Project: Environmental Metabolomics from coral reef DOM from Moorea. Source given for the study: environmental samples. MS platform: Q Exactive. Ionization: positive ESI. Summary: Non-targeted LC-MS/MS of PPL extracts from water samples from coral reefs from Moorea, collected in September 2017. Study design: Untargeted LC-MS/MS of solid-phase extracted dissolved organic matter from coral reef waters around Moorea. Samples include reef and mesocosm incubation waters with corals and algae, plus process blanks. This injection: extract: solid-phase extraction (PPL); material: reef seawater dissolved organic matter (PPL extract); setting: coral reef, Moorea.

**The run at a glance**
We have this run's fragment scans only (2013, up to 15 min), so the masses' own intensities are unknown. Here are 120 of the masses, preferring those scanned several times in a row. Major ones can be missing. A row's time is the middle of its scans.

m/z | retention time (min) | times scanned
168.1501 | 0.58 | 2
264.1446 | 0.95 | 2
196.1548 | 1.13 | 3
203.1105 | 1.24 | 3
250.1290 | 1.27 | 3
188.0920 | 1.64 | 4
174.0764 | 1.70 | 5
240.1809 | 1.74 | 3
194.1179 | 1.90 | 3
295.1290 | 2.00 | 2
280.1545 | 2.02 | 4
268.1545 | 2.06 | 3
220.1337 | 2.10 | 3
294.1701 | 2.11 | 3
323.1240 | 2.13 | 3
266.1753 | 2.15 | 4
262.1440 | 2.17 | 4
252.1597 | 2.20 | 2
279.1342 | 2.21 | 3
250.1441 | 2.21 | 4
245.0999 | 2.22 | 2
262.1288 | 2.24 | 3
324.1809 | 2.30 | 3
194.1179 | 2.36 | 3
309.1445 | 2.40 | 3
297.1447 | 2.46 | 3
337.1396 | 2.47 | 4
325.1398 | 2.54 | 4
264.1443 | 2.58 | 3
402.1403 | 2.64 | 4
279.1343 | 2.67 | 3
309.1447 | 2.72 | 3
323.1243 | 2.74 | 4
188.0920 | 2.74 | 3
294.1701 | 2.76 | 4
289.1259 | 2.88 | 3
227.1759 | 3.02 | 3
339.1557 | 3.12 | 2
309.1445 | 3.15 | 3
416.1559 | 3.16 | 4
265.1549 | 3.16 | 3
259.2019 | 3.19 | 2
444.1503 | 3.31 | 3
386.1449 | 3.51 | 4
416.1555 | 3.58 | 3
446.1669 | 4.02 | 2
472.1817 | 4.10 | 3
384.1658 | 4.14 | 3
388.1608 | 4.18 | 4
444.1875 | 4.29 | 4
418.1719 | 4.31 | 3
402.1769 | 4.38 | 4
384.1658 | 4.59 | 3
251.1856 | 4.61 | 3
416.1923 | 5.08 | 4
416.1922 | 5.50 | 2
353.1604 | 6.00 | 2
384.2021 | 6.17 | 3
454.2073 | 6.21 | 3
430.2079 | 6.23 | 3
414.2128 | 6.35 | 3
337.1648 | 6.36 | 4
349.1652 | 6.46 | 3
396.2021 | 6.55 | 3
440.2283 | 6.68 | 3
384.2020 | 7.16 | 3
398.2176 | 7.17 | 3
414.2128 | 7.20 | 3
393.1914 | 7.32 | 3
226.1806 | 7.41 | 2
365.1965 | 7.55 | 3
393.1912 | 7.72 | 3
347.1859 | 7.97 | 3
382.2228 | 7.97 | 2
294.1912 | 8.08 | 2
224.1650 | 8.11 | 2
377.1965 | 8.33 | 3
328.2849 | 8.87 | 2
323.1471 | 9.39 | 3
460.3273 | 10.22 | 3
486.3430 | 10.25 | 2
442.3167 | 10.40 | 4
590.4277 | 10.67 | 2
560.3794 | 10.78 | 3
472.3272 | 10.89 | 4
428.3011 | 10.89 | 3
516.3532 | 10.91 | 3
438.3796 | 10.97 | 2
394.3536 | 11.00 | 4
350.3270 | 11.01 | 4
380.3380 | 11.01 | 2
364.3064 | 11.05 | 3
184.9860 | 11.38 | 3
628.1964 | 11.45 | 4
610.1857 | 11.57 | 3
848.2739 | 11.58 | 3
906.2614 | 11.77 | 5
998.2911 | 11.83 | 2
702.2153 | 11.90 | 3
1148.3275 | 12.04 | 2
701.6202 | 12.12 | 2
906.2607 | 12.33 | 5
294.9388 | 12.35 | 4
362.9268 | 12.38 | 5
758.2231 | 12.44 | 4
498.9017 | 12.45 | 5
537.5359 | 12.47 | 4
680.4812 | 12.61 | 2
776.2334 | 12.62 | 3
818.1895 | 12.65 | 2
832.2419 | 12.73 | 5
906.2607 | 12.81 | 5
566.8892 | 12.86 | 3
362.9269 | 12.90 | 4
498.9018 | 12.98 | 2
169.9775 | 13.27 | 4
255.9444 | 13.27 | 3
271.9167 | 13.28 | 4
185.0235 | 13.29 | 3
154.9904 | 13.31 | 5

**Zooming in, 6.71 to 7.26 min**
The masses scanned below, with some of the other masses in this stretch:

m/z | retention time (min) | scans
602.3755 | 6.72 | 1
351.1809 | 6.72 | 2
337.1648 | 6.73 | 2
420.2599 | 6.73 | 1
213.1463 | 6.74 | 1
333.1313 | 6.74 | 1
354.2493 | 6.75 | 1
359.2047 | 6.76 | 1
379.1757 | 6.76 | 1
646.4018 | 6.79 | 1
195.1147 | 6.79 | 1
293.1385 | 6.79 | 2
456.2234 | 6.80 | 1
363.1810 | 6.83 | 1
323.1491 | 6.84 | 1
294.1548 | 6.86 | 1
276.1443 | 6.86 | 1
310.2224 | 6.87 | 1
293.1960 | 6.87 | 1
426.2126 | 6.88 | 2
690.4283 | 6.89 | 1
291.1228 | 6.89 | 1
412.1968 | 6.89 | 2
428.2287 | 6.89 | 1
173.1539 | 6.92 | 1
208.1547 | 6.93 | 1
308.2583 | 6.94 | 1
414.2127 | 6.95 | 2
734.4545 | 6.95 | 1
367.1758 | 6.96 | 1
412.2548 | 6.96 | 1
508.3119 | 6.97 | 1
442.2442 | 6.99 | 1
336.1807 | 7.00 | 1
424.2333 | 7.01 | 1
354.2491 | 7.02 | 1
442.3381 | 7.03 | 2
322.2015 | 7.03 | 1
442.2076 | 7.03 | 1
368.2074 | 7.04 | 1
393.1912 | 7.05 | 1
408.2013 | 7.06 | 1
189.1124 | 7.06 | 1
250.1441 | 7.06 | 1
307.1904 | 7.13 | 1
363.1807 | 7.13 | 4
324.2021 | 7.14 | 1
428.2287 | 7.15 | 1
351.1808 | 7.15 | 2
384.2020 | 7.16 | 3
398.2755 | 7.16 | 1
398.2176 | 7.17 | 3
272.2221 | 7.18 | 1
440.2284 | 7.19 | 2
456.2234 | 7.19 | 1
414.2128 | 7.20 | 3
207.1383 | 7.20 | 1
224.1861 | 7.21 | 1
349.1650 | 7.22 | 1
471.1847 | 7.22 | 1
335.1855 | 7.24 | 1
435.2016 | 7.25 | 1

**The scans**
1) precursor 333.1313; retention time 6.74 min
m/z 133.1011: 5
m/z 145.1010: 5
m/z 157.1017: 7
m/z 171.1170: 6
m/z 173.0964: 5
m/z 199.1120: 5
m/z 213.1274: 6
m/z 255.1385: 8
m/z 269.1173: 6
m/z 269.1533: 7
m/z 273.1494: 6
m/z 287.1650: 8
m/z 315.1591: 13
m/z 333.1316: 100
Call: Tentative composition C16H22NaO6+. This scan alone may not settle the call.
Assigned peaks:
  333.1316 precursor
  213.1274 C15H17O+
  199.1120 C14H15O+
  173.0964 C12H13O+ (C4H9NaO5 lost)
  171.1170 C13H15+ (C3H7NaO6 lost)
  157.1017 C12H13+ (C4H9NaO6 lost)
  145.1010 C11H13+ (C5H9NaO6 lost)
  133.1011 C10H13+

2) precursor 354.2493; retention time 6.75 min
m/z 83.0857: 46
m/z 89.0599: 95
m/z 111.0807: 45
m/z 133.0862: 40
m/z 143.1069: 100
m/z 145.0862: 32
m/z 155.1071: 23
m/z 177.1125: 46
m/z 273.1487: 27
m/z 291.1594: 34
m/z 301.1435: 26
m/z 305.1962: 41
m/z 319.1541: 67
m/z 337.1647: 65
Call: Ion C16H36NO7+, likely [M+NH4]+ of C16H32O7; structure open.
Assigned peaks:
  305.1962 C15H29O6+
  177.1125 C8H17O4+ (C8H19NO3 lost)
  155.1071 C9H15O2+
  145.0862 C7H13O3+
  143.1069 C8H15O2+
  133.0862 C6H13O3+
  111.0807 C7H11O+
  89.0599 C4H9O2+
  83.0857 C6H11+

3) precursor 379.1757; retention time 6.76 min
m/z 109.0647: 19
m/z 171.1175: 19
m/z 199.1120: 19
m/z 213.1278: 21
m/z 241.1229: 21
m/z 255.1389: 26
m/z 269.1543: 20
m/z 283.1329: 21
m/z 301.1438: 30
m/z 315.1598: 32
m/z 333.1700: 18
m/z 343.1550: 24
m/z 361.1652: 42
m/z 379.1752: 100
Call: Ion formula C20H27O7+; adduct and structure open.
Assigned peaks:
  379.1752 precursor
  361.1652 C20H25O6+ (H2O lost)
  343.1550 C20H23O5+ (2 H2O lost)
  333.1700 C19H25O5+ (CH2O2 lost)
  315.1598 C19H23O4+ (CH2O2 + H2O lost)
  301.1438 C18H21O4+ (C2H6O3 lost)
  283.1329 C18H19O3+
  269.1543 C18H21O2+ (C2H6O5 lost)
  255.1389 C17H19O2+ (C3H8O5 lost)
  241.1229 C16H17O2+ (C4H10O5 lost)
  213.1278 C15H17O+ (C5H10O6 lost)
  199.1120 C14H15O+ (C6H12O6 lost)
  171.1175 C13H15+
  109.0647 C7H9O+

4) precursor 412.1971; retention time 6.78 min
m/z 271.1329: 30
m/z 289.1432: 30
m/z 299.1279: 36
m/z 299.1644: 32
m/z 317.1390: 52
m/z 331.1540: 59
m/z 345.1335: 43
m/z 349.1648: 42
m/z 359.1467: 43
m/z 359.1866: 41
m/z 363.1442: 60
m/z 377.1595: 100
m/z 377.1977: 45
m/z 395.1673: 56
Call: Ion C20H30NO8+, likely [M+NH4]+ of C20H26O8; structure open.
Assigned peaks:
  377.1595 C20H25O7+ (H2O + NH3 lost)
  363.1442 C19H23O7+
  349.1648 C19H25O6+ (CH5NO2 lost)
  345.1335 C19H21O6+
  331.1540 C19H23O5+
  317.1390 C18H21O5+
  299.1644 C19H23O3+
  299.1279 C18H19O4+
  289.1432 C17H21O4+ (C3H9NO4 lost)
  271.1329 C17H19O3+

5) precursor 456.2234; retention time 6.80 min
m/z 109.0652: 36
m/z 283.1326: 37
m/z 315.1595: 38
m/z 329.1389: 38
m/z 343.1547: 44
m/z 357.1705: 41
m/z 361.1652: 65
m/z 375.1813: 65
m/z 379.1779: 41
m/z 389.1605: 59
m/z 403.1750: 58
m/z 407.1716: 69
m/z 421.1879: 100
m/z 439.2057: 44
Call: Ion C22H34NO9+, likely [M+NH4]+ of C22H30O9; structure open.
Assigned peaks:
  421.1879 C22H29O8+ (H2O + NH3 lost)
  407.1716 C21H27O8+
  403.1750 C22H27O7+ (2 H2O + NH3 lost)
  389.1605 C21H25O7+
  375.1813 C21H27O6+
  361.1652 C20H25O6+
  357.1705 C21H25O5+
  343.1547 C20H23O5+
  329.1389 C19H21O5+
  315.1595 C19H23O4+
  109.0652 C7H9O+

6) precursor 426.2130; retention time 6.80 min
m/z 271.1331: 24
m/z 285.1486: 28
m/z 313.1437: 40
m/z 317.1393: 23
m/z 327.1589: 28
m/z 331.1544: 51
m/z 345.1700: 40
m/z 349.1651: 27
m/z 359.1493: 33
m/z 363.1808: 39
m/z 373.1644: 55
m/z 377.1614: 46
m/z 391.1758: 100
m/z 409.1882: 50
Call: Ion C21H32NO8+, likely [M+NH4]+ of C21H28O8; structure open.
Assigned peaks:
  391.1758 C21H27O7+ (H2O + NH3 lost)
  377.1614 C20H25O7+
  373.1644 C21H25O6+ (2 H2O + NH3 lost)
  363.1808 C20H27O6+ (CH5NO2 lost)
  359.1493 C20H23O6+
  349.1651 C19H25O6+ (C2H7NO2 lost)
  345.1700 C20H25O5+
  331.1544 C19H23O5+
  327.1589 C20H23O4+
  317.1393 C18H21O5+
  313.1437 C19H21O4+
  285.1486 C18H21O3+

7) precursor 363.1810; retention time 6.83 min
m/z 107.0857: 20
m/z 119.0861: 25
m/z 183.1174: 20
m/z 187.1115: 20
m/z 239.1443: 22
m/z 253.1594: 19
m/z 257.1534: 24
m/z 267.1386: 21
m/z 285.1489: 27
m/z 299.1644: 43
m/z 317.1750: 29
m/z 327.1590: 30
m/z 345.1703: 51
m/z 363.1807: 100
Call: Ion formula C20H27O6+; adduct and structure open.
Assigned peaks:
  363.1807 precursor
  345.1703 C20H25O5+ (H2O lost)
  327.1590 C20H23O4+ (2 H2O lost)
  317.1750 C19H25O4+ (CH2O2 lost)
  299.1644 C19H23O3+ (CH2O2 + H2O lost)
  285.1489 C18H21O3+ (C2H6O3 lost)
  267.1386 C18H19O2+
  257.1534 C17H21O2+ (C3H6O4 lost)
  253.1594 C18H21O+ (C2H6O5 lost)
  239.1443 C17H19O+ (C3H8O5 lost)
  187.1115 C13H15O+ (C7H12O5 lost)
  183.1174 C14H15+ (C6H12O6 lost)
  119.0861 C9H11+
  107.0857 C8H11+

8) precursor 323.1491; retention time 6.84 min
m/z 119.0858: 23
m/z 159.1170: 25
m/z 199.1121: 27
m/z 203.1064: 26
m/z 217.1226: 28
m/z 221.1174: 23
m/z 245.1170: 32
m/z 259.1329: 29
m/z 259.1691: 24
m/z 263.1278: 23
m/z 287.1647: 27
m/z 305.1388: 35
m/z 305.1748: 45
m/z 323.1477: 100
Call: Ion C17H23O6+, likely [M+H]+ of C17H22O6; structure open.
Assigned peaks:
  323.1477 precursor
  305.1388 C17H21O5+ (H2O lost)
  263.1278 C15H19O4+ (C2H4O2 lost)
  259.1329 C16H19O3+ (CH2O2 + H2O lost)
  245.1170 C15H17O3+ (C2H6O3 lost)
  221.1174 C13H17O3+ (C4H6O3 lost)
  217.1226 C14H17O2+ (C3H6O4 lost)
  203.1064 C13H15O2+ (C4H8O4 lost)
  199.1121 C14H15O+ (C3H8O5 lost)
  159.1170 C12H15+ (C5H8O6 lost)
  119.0858 C9H11+

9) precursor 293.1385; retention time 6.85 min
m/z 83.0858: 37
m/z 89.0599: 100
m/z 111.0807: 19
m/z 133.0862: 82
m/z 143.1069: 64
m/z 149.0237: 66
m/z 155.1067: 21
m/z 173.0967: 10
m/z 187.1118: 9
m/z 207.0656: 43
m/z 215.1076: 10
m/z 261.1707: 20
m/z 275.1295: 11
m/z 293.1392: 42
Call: Tentative composition C16H21O5+.
Assigned peaks:
  293.1392 precursor
  215.1076 C14H15O2+ (C2H6O3 lost)
  207.0656 C11H11O4+ (C5H10O lost)
  187.1118 C13H15O+ (C3H6O4 lost)
  173.0967 C12H13O+ (C4H8O4 lost)
  155.1067 C9H15O2+ (C7H6O3 lost)
  149.0237 C8H5O3+ (C8H16O2 lost)
  143.1069 C8H15O2+ (C8H6O3 lost)
  133.0862 C6H13O3+ (C10H8O2 lost)
  111.0807 C7H11O+ (C9H10O4 lost)
  89.0599 C4H9O2+
  83.0858 C6H11+

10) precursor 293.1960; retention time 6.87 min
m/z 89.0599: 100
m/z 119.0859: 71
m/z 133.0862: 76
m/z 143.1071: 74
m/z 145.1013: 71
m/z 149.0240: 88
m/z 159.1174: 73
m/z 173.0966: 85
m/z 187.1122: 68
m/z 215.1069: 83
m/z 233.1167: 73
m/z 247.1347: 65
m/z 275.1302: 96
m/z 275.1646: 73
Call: Ion formula C14H29O6+; adduct and structure open. This scan alone may not settle the call.

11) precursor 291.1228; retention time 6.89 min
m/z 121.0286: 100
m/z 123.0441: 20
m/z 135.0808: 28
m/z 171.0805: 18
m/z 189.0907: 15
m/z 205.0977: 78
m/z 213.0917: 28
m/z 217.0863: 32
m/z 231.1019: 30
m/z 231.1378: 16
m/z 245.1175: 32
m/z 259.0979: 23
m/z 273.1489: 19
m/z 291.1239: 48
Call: Ion C16H19O5+, likely [M+H]+ of C16H18O5; structure open.
Assigned peaks:
  291.1239 precursor
  259.0979 C15H15O4+ (CH4O lost)
  245.1175 C15H17O3+ (CH2O2 lost)
  231.1019 C14H15O3+ (C2H4O2 lost)
  217.0863 C13H13O3+ (C3H6O2 lost)
  213.0917 C14H13O2+ (C2H6O3 lost)
  189.0907 C12H13O2+ (C4H6O3 lost)
  171.0805 C12H11O+ (C4H8O4 lost)
  135.0808 C9H11O+ (C7H8O4 lost)
  123.0441 C7H7O2+ (C9H12O3 lost)
  121.0286 C7H5O2+ (C9H14O3 lost)

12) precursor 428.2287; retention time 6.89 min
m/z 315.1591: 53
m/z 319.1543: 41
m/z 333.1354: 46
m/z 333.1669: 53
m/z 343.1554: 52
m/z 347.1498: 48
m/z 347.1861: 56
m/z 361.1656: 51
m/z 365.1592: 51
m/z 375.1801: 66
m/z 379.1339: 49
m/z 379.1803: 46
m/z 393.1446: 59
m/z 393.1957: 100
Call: Ion C21H34NO8+, likely [M+NH4]+ of C21H30O8; structure open.
Assigned peaks:
  375.1801 C21H27O6+ (2 H2O + NH3 lost)
  365.1592 C19H25O7+
  361.1656 C20H25O6+
  347.1861 C20H27O5+
  347.1498 C19H23O6+
  343.1554 C20H23O5+
  319.1543 C18H23O5+
  315.1591 C19H23O4+

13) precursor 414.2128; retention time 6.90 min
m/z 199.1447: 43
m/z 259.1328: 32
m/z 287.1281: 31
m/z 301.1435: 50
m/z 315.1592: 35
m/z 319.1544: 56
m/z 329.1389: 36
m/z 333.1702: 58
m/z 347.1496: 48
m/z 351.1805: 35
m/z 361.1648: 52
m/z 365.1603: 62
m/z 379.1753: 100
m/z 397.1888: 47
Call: Ion C20H32NO8+, likely [M+NH4]+ of C20H28O8; structure open.
Assigned peaks:
  379.1753 C20H27O7+ (H2O + NH3 lost)
  365.1603 C19H25O7+
  361.1648 C20H25O6+ (2 H2O + NH3 lost)
  351.1805 C19H27O6+ (CH5NO2 lost)
  347.1496 C19H23O6+
  333.1702 C19H25O5+
  329.1389 C19H21O5+
  319.1544 C18H23O5+
  315.1592 C19H23O4+
  301.1435 C18H21O4+
  287.1281 C17H19O4+

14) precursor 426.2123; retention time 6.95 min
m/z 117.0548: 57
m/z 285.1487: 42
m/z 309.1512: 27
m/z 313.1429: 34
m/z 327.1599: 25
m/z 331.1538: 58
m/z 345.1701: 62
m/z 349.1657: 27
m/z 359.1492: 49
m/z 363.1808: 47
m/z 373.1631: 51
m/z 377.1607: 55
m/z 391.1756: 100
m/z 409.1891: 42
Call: Ion C21H32NO8+, likely [M+NH4]+ of C21H28O8; structure open.
Assigned peaks:
  391.1756 C21H27O7+ (H2O + NH3 lost)
  377.1607 C20H25O7+
  363.1808 C20H27O6+ (CH5NO2 lost)
  359.1492 C20H23O6+
  349.1657 C19H25O6+ (C2H7NO2 lost)
  345.1701 C20H25O5+
  331.1538 C19H23O5+
  327.1599 C20H23O4+
  313.1429 C19H21O4+
  285.1487 C18H21O3+
  117.0548 C5H9O3+

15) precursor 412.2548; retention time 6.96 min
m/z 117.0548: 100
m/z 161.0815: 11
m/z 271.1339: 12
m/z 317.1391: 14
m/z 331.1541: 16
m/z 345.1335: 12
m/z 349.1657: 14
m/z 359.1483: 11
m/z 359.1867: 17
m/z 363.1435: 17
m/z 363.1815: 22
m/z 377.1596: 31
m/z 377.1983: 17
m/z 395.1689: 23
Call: Ion C18H38NO9+, likely [M+NH4]+ of C18H34O9; structure open. Some main peaks are unassigned, so the spectrum may be mixed.

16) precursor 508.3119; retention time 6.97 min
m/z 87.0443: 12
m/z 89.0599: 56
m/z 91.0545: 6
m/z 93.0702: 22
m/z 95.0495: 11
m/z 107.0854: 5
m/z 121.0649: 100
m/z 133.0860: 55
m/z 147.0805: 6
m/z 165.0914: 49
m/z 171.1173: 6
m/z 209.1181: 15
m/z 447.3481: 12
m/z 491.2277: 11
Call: Likely OCCOCCOCCOCCOCCOCCOCCOCCOCCOc1ccccc1 (C24H42O10, [M+NH4]+). Likely class: Phenol ethers.
Assigned peaks:
  209.1181 C12H17O3+ (*CCOCCOCCOc1ccccc1)
  171.1173 C13H15+
  165.0914 C10H13O2+ (*CCOCCOc1ccccc1)
  147.0805 C10H11O+
  133.0860 C6H13O3+ (*CCOCCOCCO)
  121.0649 C8H9O+ (*CCOc1ccccc1)
  107.0854 C8H11+
  95.0495 C6H7O+ (*Oc1ccccc1)
  93.0702 C7H9+
  91.0545 C7H7+
  89.0599 C4H9O2+ (*CCOCCO)
  87.0443 C4H7O2+
Ranked candidates for C24H42O10 [M+NH4]+:
  OCCOCCOCCOCCOCCOCCOCCOCCOCCOc1ccccc1 (0.74)
  something else (0.26)

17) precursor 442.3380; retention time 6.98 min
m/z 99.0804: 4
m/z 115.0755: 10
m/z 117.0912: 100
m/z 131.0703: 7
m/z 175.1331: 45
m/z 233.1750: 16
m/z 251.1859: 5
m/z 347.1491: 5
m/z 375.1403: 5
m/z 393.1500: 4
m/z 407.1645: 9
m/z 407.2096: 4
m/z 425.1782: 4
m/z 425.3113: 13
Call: Likely PPG (7), CC(O)COC(C)COC(C)COC(C)COC(C)COC(C)COC(C)CO (C21H44O8, [M+NH4]+). Likely class: Organooxygen compounds.
Assigned peaks:
  425.3113 C21H45O8+ (NH3 lost)
  251.1859 C12H27O5+ (C9H21NO3 lost)
  233.1750 C12H25O4+
  175.1331 C9H19O3+
  131.0703 C6H11O3+
  117.0912 C6H13O2+
  115.0755 C6H11O2+
  99.0804 C6H11O+
Ranked candidates for C21H44O8 [M+NH4]+:
  PPG (7), CC(O)COC(C)COC(C)COC(C)COC(C)COC(C)COC(C)CO (0.72)
  CC(O)COCC(C)OCC(C)OCC(C)OCC(C)OCC(C)OCC(C)O (0.04)
  something else (0.24)

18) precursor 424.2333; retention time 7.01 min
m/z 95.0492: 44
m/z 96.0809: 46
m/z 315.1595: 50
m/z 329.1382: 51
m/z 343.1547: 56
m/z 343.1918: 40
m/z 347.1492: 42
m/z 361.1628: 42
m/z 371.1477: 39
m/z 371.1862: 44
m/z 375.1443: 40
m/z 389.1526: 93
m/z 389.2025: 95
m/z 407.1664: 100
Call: Ion formula C22H34NO7+; adduct and structure open.
Assigned peaks:
  371.1862 C22H27O5+ (2 H2O + NH3 lost)
  347.1492 C19H23O6+
  343.1918 C21H27O4+
  343.1547 C20H23O5+
  329.1382 C19H21O5+
  315.1595 C19H23O4+
  95.0492 C6H7O+

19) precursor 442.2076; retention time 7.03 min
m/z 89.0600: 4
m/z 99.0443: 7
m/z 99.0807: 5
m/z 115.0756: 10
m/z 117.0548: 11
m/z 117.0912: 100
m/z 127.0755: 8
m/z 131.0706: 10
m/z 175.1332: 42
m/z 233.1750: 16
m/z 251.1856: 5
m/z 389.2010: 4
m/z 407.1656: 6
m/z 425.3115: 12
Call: Tentative composition C21H32NO9+.
Assigned peaks:
  251.1856 C12H27O5+ (C9H5NO4 lost)
  233.1750 C12H25O4+
  175.1332 C9H19O3+
  131.0706 C6H11O3+
  127.0755 C7H11O2+
  117.0912 C6H13O2+
  117.0548 C5H9O3+
  115.0756 C6H11O2+
  99.0807 C6H11O+
  99.0443 C5H7O2+
  89.0600 C4H9O2+

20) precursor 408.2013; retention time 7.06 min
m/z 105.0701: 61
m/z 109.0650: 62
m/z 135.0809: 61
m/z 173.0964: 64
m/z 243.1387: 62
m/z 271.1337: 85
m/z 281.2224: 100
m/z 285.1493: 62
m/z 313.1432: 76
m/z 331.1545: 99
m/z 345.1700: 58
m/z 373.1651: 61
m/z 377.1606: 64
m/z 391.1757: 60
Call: Tentative composition C21H30NO7+.
Assigned peaks:
  391.1757 C21H27O7+ (NH3 lost)
  377.1606 C20H25O7+ (CH5N lost)
  373.1651 C21H25O6+ (H2O + NH3 lost)
  345.1700 C20H25O5+ (CH5NO2 lost)
  331.1545 C19H23O5+ (C2H7NO2 lost)
  313.1432 C19H21O4+
  285.1493 C18H21O3+ (C3H9NO4 lost)
  271.1337 C17H19O3+ (C4H11NO4 lost)
  243.1387 C16H19O2+ (C5H11NO5 lost)
  173.0964 C12H13O+
  135.0809 C9H11O+
  109.0650 C7H9O+
  105.0701 C8H9+

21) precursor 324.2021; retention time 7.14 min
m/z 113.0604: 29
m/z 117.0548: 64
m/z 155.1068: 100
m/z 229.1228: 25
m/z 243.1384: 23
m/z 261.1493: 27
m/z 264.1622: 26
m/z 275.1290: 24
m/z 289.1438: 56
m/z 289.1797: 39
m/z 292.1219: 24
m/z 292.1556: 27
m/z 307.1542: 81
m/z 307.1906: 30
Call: Ion formula C14H30NO7+; adduct and structure open. This scan alone may not settle the call. Some main peaks are unassigned, so the spectrum may be mixed.

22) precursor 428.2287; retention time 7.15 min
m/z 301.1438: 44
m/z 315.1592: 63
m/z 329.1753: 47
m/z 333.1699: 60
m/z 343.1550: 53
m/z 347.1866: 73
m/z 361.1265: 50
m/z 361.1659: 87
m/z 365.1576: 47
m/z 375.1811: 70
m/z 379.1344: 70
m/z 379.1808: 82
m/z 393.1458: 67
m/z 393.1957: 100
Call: Ion C21H34NO8+, likely [M+NH4]+ of C21H30O8; structure open.
Assigned peaks:
  375.1811 C21H27O6+ (2 H2O + NH3 lost)
  361.1659 C20H25O6+
  347.1866 C20H27O5+
  343.1550 C20H23O5+
  333.1699 C19H25O5+
  329.1753 C20H25O4+
  315.1592 C19H23O4+
  301.1438 C18H21O4+

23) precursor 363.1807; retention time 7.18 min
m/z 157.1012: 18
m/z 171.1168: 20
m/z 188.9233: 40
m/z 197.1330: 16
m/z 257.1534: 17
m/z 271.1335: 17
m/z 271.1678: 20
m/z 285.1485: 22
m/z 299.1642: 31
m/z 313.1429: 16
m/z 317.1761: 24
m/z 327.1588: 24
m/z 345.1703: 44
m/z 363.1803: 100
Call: Ion C20H27O6+, likely [M+H]+ of C20H26O6; structure open.
Assigned peaks:
  363.1803 precursor
  345.1703 C20H25O5+ (H2O lost)
  327.1588 C20H23O4+ (2 H2O lost)
  317.1761 C19H25O4+ (CH2O2 lost)
  313.1429 C19H21O4+
  299.1642 C19H23O3+ (CH2O2 + H2O lost)
  285.1485 C18H21O3+ (C2H6O3 lost)
  271.1335 C17H19O3+ (C3H8O3 lost)
  257.1534 C17H21O2+ (C3H6O4 lost)
  197.1330 C15H17+ (C5H10O6 lost)
  171.1168 C13H15+ (C7H12O6 lost)
  157.1012 C12H13+

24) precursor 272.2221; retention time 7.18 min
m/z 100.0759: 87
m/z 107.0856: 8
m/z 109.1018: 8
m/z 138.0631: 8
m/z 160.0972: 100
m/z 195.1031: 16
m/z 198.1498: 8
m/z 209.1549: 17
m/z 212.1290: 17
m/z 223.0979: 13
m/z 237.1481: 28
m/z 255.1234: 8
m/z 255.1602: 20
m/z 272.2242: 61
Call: Formula candidates: C15H30NO3+, score 0.52. The first would be C15H29NO3 as [M+H]+. If C15H30NO3+: assigned ions: 209.1549 C13H21O2+, 198.1498 C11H20NO2+, 160.0972 C7H14NO3+, 109.1018 C8H13+, 107.0856 C8H11+, 100.0759 C5H10NO+. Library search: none.

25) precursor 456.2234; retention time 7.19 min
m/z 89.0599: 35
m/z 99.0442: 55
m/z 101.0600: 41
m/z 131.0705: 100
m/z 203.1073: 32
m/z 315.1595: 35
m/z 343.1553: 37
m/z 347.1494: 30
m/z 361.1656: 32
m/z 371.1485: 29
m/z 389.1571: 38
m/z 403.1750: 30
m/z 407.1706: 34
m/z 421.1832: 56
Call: Tentative composition C22H34NO9+.
Assigned peaks:
  407.1706 C21H27O8+
  403.1750 C22H27O7+ (2 H2O + NH3 lost)
  371.1485 C21H23O6+
  361.1656 C20H25O6+
  347.1494 C19H23O6+
  343.1553 C20H23O5+
  315.1595 C19H23O4+
  203.1073 C13H15O2+
  131.0705 C6H11O3+
  101.0600 C5H9O2+
  99.0442 C5H7O2+
  89.0599 C4H9O2+

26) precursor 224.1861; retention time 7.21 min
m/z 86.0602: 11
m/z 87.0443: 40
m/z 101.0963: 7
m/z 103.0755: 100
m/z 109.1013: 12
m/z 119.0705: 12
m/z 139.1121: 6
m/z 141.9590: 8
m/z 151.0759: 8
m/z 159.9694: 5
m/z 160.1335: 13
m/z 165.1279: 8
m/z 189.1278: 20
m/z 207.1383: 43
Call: Tentative composition C10H26NO4+.
Assigned peaks:
  160.1335 C8H18NO2+
  139.1121 C9H15O+
  119.0705 C5H11O3+
  109.1013 C8H13+
  103.0755 C5H11O2+
  101.0963 C6H13O+
  87.0443 C4H7O2+
Ranked candidates for C10H22O4 [M+NH4]+:
  1-[2-(2,2-dimethoxyethoxy)ethoxy]butane, CCCCOCCOCC(OC)OC (0.18)
  something else (0.82)

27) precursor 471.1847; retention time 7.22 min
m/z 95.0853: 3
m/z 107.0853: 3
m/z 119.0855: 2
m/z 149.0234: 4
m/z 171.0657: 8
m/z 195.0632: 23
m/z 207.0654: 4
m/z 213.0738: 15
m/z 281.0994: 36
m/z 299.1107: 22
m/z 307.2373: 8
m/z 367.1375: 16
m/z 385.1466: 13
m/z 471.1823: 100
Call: Likely CC(O)CC(=O)OC(C)CC(=O)OC(C)CC(=O)OC(C)CC(=O)OC(C)CC(=O)O (C20H32O11, [M+Na]+). Likely class: Carboxylic acids and derivatives.
Assigned peaks:
  471.1823 precursor
  385.1466 C16H26NaO9+ (C4H6O2 lost)
  367.1375 C16H24NaO8+ (C4H8O3 lost)
  299.1107 C12H20NaO7+ (C8H12O4 lost)
  281.0994 C12H18NaO6+ (C8H14O5 lost)
  213.0738 C8H14NaO5+
  207.0654 C11H11O4+
  195.0632 C8H12NaO4+
  171.0657 C8H11O4+
  149.0234 C8H5O3+
  119.0855 C9H11+
  107.0853 C8H11+
  95.0853 C7H11+
Ranked candidates for C20H32O11 [M+Na]+:
  CC(O)CC(=O)OC(C)CC(=O)OC(C)CC(=O)OC(C)CC(=O)OC(C)CC(=O)O (0.75)
  something else (0.25)

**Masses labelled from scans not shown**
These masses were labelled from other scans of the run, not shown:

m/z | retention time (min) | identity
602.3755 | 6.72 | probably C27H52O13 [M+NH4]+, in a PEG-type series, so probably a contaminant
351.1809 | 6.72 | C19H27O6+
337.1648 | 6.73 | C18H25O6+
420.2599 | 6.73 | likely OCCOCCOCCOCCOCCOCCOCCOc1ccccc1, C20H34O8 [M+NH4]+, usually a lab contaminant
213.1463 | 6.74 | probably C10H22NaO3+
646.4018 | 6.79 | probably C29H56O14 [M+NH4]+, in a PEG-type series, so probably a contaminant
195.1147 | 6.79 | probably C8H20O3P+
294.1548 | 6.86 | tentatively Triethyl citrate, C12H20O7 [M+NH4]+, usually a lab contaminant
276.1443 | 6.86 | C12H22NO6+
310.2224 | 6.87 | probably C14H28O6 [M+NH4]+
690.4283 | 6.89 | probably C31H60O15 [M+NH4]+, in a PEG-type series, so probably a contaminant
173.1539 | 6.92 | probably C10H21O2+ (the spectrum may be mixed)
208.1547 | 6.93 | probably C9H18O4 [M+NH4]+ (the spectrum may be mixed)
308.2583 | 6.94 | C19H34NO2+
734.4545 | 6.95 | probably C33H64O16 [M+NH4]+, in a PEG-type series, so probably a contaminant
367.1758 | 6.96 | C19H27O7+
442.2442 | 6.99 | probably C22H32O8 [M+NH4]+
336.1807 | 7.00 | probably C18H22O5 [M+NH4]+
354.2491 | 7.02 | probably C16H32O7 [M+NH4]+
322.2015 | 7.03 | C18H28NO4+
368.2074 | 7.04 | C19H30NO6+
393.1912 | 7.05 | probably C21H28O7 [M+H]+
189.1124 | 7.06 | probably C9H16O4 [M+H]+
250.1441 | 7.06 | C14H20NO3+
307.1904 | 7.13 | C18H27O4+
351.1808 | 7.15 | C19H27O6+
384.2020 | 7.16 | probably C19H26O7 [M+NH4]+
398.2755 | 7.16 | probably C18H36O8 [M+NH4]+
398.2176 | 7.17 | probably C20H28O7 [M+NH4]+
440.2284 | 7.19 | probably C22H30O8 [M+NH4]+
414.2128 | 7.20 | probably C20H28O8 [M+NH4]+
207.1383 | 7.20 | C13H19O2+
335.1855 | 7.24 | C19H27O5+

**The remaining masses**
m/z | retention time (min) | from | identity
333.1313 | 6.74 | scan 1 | tentatively C16H22NaO6+
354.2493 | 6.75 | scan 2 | probably C16H32O7 [M+NH4]+
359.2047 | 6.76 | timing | probably [M+Na]+ of the molecule that gives 354.2493 (C16H32O7)
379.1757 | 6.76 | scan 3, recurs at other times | C20H27O7+ (perhaps background, or a peak's tail)
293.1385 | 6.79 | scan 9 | tentatively C16H21O5+
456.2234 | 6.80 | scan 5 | probably C22H30O9 [M+NH4]+
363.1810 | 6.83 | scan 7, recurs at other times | C20H27O6+ (perhaps background, or a peak's tail)
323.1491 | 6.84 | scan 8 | probably C17H22O6 [M+H]+
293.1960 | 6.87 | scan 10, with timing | probably [M+H]+ of the molecule that gives 310.2224 (C14H28O6)
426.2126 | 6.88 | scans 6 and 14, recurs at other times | probably C21H28O8 [M+NH4]+ (perhaps background, or a peak's tail)
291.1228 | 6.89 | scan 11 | probably C16H18O5 [M+H]+
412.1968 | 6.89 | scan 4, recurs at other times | probably C20H26O8 [M+NH4]+ (perhaps background, or a peak's tail)
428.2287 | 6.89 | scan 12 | probably C21H30O8 [M+NH4]+
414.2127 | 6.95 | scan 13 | probably C20H28O8 [M+NH4]+
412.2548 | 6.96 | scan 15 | probably C18H34O9 [M+NH4]+ (the spectrum may be mixed)
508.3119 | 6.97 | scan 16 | likely OCCOCCOCCOCCOCCOCCOCCOCCOCCOc1ccccc1, C24H42O10 [M+NH4]+, usually a lab contaminant
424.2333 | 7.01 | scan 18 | C22H34NO7+
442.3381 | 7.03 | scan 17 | likely PPG (7), C21H44O8 [M+NH4]+, usually a lab contaminant
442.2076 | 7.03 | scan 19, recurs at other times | tentatively C21H32NO9+ (perhaps background, or a peak's tail)
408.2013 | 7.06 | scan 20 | tentatively C21H30NO7+
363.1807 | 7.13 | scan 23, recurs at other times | probably C20H26O6 [M+H]+ (perhaps background, or a peak's tail)
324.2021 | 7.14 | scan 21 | probably C14H30NO7+ (the spectrum may be mixed)
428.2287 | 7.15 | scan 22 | probably C21H30O8 [M+NH4]+
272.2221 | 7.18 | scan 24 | no label
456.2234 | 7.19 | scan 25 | tentatively C22H34NO9+
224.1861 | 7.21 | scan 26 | tentatively C10H26NO4+
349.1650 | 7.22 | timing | probably [M+H-H2O]+ of the molecule that gives 384.2020 (C19H26O7)
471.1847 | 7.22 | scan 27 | likely CC(O)CC(=O)OC(C)CC(=O)OC(C)CC(=O)OC(C)CC(=O)OC(C)CC(=O)O, C20H32O11 [M+Na]+
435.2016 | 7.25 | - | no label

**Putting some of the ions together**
- At 6.75 min, 2 masses probably come from one molecule, C16H32O7: 354.2493 [M+NH4]+ and 359.2047 [M+Na]+.
- At 6.87 min, 2 masses probably come from one molecule, C14H28O6: 310.2224 [M+NH4]+ and 293.1960 [M+H]+.
- At 7.16 min, 2 masses probably come from one molecule, C19H26O7: 384.2020 [M+NH4]+ and 349.1650 [M+H-H2O]+.